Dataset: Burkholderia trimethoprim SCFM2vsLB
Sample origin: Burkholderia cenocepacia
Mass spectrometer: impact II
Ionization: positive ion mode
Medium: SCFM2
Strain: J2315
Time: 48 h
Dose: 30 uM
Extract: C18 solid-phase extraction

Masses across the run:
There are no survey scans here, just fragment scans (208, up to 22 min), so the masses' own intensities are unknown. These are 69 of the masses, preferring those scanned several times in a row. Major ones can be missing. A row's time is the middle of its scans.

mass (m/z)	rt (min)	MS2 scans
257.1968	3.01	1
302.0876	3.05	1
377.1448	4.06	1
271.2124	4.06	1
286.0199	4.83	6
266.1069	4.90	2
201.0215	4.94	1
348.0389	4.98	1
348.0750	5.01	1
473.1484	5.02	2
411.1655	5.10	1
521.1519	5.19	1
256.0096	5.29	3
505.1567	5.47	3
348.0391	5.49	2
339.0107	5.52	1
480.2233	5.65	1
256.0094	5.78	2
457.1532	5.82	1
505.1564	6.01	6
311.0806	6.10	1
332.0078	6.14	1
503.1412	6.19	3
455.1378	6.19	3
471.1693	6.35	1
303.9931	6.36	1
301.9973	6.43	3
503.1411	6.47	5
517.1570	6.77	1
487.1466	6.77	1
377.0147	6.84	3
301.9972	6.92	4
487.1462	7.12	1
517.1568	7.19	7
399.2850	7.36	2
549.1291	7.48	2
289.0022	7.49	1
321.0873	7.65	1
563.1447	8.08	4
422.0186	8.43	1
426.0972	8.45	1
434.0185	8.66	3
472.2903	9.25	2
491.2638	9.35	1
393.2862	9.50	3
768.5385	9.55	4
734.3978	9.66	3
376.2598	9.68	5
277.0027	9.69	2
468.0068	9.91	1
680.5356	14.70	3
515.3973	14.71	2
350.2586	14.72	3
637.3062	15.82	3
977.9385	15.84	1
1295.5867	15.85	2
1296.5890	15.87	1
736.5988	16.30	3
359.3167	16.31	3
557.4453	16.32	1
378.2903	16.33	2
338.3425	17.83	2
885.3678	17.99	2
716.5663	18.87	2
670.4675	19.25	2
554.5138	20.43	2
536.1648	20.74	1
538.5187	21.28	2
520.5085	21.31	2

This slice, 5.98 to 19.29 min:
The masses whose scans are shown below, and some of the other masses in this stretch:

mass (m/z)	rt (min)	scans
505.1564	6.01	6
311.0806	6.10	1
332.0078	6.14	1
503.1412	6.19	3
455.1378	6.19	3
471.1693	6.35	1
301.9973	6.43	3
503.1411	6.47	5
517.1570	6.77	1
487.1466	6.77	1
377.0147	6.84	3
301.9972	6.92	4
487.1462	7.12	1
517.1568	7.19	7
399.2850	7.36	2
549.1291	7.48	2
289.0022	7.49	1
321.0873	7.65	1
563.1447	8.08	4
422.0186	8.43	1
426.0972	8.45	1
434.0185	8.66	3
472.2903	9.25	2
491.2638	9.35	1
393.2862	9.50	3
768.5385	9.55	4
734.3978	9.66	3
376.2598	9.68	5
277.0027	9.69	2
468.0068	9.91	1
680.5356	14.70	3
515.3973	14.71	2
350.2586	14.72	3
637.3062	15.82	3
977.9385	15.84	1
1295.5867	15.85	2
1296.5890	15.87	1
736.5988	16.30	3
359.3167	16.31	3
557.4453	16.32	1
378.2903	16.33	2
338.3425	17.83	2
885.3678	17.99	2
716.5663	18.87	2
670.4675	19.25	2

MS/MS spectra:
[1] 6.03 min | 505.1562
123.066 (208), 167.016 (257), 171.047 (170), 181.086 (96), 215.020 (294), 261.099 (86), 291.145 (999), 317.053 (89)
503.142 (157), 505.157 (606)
Ion formula probably C23H29N4O5S2+.
Assigned peaks:
m/z 505.157 precursor
m/z 181.086 C10H13O3+
m/z 171.047 C8H11O2S+
m/z 167.016 C8H7O2S+

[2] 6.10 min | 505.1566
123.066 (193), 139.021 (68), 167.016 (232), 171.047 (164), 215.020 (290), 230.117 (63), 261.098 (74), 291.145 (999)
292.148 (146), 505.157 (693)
Ion formula probably C23H29N4O5S2+.
Assigned peaks:
m/z 505.157 precursor
m/z 230.117 C14H16NO2+
m/z 171.047 C8H11O2S+
m/z 167.016 C8H7O2S+
m/z 139.021 C7H7OS+

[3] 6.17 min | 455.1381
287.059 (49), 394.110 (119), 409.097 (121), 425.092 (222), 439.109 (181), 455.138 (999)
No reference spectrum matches. Tentative formulas, best first: C17H27O14+ 0.32. Losses from the precursor: C2H6O to 409.097.

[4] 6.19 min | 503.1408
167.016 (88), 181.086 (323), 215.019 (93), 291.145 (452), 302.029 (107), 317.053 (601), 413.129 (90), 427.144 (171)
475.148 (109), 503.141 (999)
Ion formula probably C23H27N4O5S2+. A better scan would help confirm this.
Assigned peaks:
m/z 503.141 precursor
m/z 475.148 C22H27N4O4S2+
m/z 181.086 C10H13O3+
m/z 167.016 C8H7O2S+

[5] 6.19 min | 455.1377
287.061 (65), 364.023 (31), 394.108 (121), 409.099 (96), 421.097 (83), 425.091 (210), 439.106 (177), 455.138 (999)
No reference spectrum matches. Tentative formulas, best first: C17H27O14+ 0.28. Losses from the precursor: C2H6O to 409.099.

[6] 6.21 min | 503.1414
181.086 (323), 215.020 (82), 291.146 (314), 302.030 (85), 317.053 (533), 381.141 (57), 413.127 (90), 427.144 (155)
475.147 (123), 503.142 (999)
Likely formula C23H26N4O5S2 ([M+H]+, ion C23H27N4O5S2+).
Assigned peaks:
m/z 503.142 precursor
m/z 475.147 C22H27N4O4S2+
m/z 302.030 C15H12NO2S2+
m/z 181.086 C10H13O3+

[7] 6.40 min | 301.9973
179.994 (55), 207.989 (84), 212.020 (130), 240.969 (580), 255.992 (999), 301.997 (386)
Likely metal adduct ion.

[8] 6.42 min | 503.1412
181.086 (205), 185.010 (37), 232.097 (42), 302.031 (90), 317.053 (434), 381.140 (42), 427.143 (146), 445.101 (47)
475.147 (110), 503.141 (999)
Likely formula C23H26N4O5S2 ([M+H]+, ion C23H27N4O5S2+).
Assigned peaks:
m/z 503.141 precursor
m/z 475.147 C22H27N4O4S2+
m/z 445.101 C20H21N4O4S2+
m/z 302.031 C15H12NO2S2+
m/z 185.010 C8H9OS2+
m/z 181.086 C10H13O3+

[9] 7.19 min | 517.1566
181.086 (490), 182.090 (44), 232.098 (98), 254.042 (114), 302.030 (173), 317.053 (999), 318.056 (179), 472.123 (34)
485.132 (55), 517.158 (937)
Likely formula C24H28N4O5S2 ([M+H]+, ion C24H29N4O5S2+).
Assigned peaks:
m/z 517.158 precursor
m/z 485.132 C23H25N4O4S2+
m/z 302.030 C15H12NO2S2+
m/z 181.086 C10H13O3+

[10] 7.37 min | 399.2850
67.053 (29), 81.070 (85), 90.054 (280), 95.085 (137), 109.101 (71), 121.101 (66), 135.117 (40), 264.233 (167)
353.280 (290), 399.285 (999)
Likely formula C21H38N2O5 ([M+H]+, ion C21H39N2O5+). Likely class: Carboxylic acids and derivatives.
Assigned peaks:
m/z 399.285 precursor
m/z 353.280 C20H37N2O3+
m/z 264.233 C17H30NO+
m/z 135.117 C10H15+
m/z 121.101 C9H13+
m/z 109.101 C8H13+
m/z 95.085 C7H11+
m/z 90.054 C3H8NO2+
m/z 81.070 C6H9+
m/z 67.053 C5H7+

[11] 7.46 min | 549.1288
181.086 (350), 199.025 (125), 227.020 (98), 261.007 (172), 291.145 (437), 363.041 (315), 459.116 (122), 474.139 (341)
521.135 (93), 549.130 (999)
Ion formula probably C24H29N4O5S3+.
Assigned peaks:
m/z 549.130 precursor
m/z 521.135 C23H29N4O4S3+
m/z 181.086 C10H13O3+

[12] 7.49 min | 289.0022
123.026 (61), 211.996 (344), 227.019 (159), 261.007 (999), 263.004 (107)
Likely formula C11H12O3S3 ([M+H]+, ion C11H13O3S3+). A better scan would help confirm this.
Assigned peaks:
m/z 261.007 C10H13O2S3+
m/z 227.019 C10H11O2S2+
m/z 123.026 C7H7S+

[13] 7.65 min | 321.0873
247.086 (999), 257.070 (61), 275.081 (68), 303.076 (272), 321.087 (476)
Likely formula C18H12N2O4 ([M+H]+, ion C18H13N2O4+).
Assigned peaks:
m/z 321.087 precursor
m/z 303.076 C18H11N2O3+
m/z 275.081 C17H11N2O2+
m/z 257.070 C17H9N2O+
m/z 247.086 C16H11N2O+

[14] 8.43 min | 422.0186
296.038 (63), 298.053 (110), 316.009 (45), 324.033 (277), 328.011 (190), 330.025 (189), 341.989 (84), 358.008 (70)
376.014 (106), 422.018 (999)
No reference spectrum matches. Tentative formulas, best first: C19H14Cl2NO6+ 0.25; C18H14ClNO7P+ 0.12. Losses from the precursor: CH2O2 to 376.014.

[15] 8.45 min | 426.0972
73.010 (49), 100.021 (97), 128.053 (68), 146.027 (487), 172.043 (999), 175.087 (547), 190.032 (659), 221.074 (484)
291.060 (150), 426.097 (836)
Likely formula C18H23N3O3S3 ([M+H]+, ion C18H24N3O3S3+).
Assigned peaks:
m/z 426.097 precursor
m/z 291.060 C14H15N2OS2+
m/z 221.074 C11H13N2OS+
m/z 190.032 C10H8NOS+
m/z 175.087 C10H11N2O+
m/z 172.043 C7H10NO2S+
m/z 146.027 C5H8NO2S+
m/z 128.053 C6H10NS+
m/z 100.021 C4H6NS+
m/z 73.010 C3H5S+
Structure candidates for C18H23N3O3S3 [M+H]+, most likely first:
15% CN1C(C(=O)O)CSC1C1CSC(C2CSC(c3ccccc3O)=N2)N1C (in silico)
85% none of these

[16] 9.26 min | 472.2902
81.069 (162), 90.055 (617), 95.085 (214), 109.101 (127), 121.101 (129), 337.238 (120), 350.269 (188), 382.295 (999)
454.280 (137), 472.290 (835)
Likely formula C24H41NO8 ([M+H]+, ion C24H42NO8+). Likely class: Carboxylic acids and derivatives.
Assigned peaks:
m/z 472.290 precursor
m/z 454.280 C24H40NO7+
m/z 382.295 C22H40NO4+
m/z 350.269 C21H36NO3+
m/z 337.238 C20H33O4+
m/z 121.101 C9H13+
m/z 109.101 C8H13+
m/z 95.085 C7H11+
m/z 90.055 C3H8NO2+
m/z 81.069 C6H9+

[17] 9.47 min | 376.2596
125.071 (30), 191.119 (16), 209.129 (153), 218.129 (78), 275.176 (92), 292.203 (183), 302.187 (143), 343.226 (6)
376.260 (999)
[M+H]+ of C21H33N3O3; best candidate, uncertain: CC(C)(C)C(=O)Nc1cc(NC(=O)C(C)(C)C)cc(NC(=O)C(C)(C)C)c1. Likely class: Benzene and substituted derivatives.
Assigned peaks:
m/z 376.260 precursor
m/z 302.187 C17H24N3O2+
m/z 275.176 C16H23N2O2+
m/z 218.129 C12H16N3O+
m/z 209.129 C11H17N2O2+
m/z 191.119 C11H15N2O+
m/z 125.071 C6H9N2O+
Structure candidates for C21H33N3O3 [M+H]+, most likely first:
69% CC(C)(C)C(=O)Nc1cc(NC(=O)C(C)(C)C)cc(NC(=O)C(C)(C)C)c1
31% none of these

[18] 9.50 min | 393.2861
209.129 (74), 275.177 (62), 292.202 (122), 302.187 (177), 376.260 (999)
[M+NH4]+ of C21H33N3O3; best candidate, uncertain: CC(C)(C)C(=O)Nc1cc(NC(=O)C(C)(C)C)cc(NC(=O)C(C)(C)C)c1. Likely class: Benzene and substituted derivatives.
Assigned peaks:
m/z 376.260 C21H34N3O3+
m/z 292.202 C16H26N3O2+
m/z 275.177 C16H23N2O2+
m/z 209.129 C11H17N2O2+
Structure candidates for C21H33N3O3 [M+NH4]+, most likely first:
65% CC(C)(C)C(=O)Nc1cc(NC(=O)C(C)(C)C)cc(NC(=O)C(C)(C)C)c1
5% N-[3,5-bis(2-methylbutanoylamino)phenyl]-2-methylbutanamide, CCC(C)C(=O)Nc1cc(NC(=O)C(C)CC)cc(NC(=O)C(C)CC)c1
30% none of these

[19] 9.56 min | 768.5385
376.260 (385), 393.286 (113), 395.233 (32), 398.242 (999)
Appears at about the same time as scan 18, and the two masses fit one molecule, C21H33N3O3, as [M+NH4]+ there and [2M+NH4]+ here. [2M+NH4]+ of C21H33N3O3; best candidate, uncertain: CC(C)(C)C(=O)Nc1cc(NC(=O)C(C)(C)C)cc(NC(=O)C(C)(C)C)c1. Another ion of the same compound would help confirm this.

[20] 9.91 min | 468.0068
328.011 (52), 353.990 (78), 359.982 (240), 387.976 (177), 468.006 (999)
Likely inorganic or metal-containing ion.

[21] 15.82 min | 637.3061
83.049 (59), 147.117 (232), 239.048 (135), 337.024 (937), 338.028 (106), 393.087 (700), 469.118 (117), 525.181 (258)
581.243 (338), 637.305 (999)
Likely formula C33H50O8P2 ([M+H]+, ion C33H51O8P2+). A better scan would help confirm this.
Assigned peaks:
m/z 637.305 precursor
m/z 581.243 C29H43O8P2+
m/z 525.181 C25H35O8P2+
m/z 469.118 C21H27O8P2+
m/z 393.087 C15H23O8P2+
m/z 147.117 C11H15+
m/z 83.049 C5H7O+
Structure candidates for C33H50O8P2 [M+H]+, most likely first:
35% CC(C)(C)c1ccc(OP2(=O)OCC3(CO2)COP(=O)(Oc2ccc(C(C)(C)C)cc2C(C)(C)C)OC3)c(C(C)(C)C)c1
65% none of these

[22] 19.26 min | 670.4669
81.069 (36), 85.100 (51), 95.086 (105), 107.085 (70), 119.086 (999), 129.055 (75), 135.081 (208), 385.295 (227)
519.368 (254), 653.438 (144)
Ion formula probably C40H64NO7+.
Assigned peaks:
m/z 653.438 C40H61O7+
m/z 519.368 C31H51O6+
m/z 385.295 C22H41O5+
m/z 135.081 C9H11O+
m/z 129.055 C6H9O3+
m/z 119.086 C9H11+
m/z 107.085 C8H11+
m/z 95.086 C7H11+
m/z 85.100 C6H13+
Structure candidates for C40H60O7 [M+NH4]+, most likely first:
11% CCCCCCCCCCCCCCCC(=O)OCC(O)C1OC(c2ccc(C)c(C)c2)OC2COC(c3ccc(C)c(C)c3)OC21 (in silico)
3% CCCCCCCCCCCCCCCC(=O)OC(CO)C1OC(c2ccc(C)c(C)c2)OC2COC(c3ccc(C)c(C)c3)OC21 (in silico)
86% none of these

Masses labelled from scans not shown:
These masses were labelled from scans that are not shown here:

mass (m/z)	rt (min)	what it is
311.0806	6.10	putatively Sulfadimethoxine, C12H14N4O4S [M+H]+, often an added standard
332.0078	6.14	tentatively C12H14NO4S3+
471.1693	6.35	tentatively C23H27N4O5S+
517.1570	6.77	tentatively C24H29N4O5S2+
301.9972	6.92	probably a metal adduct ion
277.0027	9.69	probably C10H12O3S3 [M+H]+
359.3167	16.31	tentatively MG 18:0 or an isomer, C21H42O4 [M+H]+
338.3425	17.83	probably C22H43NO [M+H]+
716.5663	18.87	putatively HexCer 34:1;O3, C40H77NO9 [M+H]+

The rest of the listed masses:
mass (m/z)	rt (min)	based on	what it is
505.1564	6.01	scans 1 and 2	tentatively C23H29N4O5S2+
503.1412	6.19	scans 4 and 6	probably C23H26N4O5S2 [M+H]+
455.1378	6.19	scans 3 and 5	unlabelled
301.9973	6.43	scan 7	probably a metal adduct ion
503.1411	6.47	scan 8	probably C23H26N4O5S2 [M+H]+
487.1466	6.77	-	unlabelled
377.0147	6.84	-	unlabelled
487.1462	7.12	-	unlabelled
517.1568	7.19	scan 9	probably C24H28N4O5S2 [M+H]+
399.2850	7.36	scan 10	probably C21H38N2O5 [M+H]+
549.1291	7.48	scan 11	tentatively C24H29N4O5S3+
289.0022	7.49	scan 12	probably C11H12O3S3 [M+H]+
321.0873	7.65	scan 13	probably C18H12N2O4 [M+H]+
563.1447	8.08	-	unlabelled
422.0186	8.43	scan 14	unlabelled
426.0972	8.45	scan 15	probably C18H23N3O3S3 [M+H]+
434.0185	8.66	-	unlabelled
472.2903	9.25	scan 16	probably C24H41NO8 [M+H]+
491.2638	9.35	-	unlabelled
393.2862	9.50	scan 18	tentatively CC(C)(C)C(=O)Nc1cc(NC(=O)C(C)(C)C)cc(NC(=O)C(C)(C)C)c1, C21H33N3O3 [M+NH4]+, usually a lab contaminant
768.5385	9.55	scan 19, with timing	probably [2M+NH4]+ of the molecule that gives 393.2862 (C21H33N3O3), usually a lab contaminant
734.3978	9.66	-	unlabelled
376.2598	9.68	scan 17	tentatively CC(C)(C)C(=O)Nc1cc(NC(=O)C(C)(C)C)cc(NC(=O)C(C)(C)C)c1, C21H33N3O3 [M+H]+, usually a lab contaminant
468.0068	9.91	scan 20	probably an inorganic or metal-containing ion
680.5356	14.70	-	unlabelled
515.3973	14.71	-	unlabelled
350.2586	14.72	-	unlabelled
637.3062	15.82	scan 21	probably C33H50O8P2 [M+H]+
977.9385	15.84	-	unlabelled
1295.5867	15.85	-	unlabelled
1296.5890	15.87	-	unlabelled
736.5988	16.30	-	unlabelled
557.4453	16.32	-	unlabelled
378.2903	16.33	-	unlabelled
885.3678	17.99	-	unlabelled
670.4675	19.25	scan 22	tentatively C40H64NO7+

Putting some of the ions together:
- At 9.50 min, 2 masses probably come from one molecule, tentatively CC(C)(C)C(=O)Nc1cc(NC(=O)C(C)(C)C)cc(NC(=O)C(C)(C)C)c1 (C21H33N3O3), usually a lab contaminant: 393.2862 [M+NH4]+ and 768.5385 [2M+NH4]+.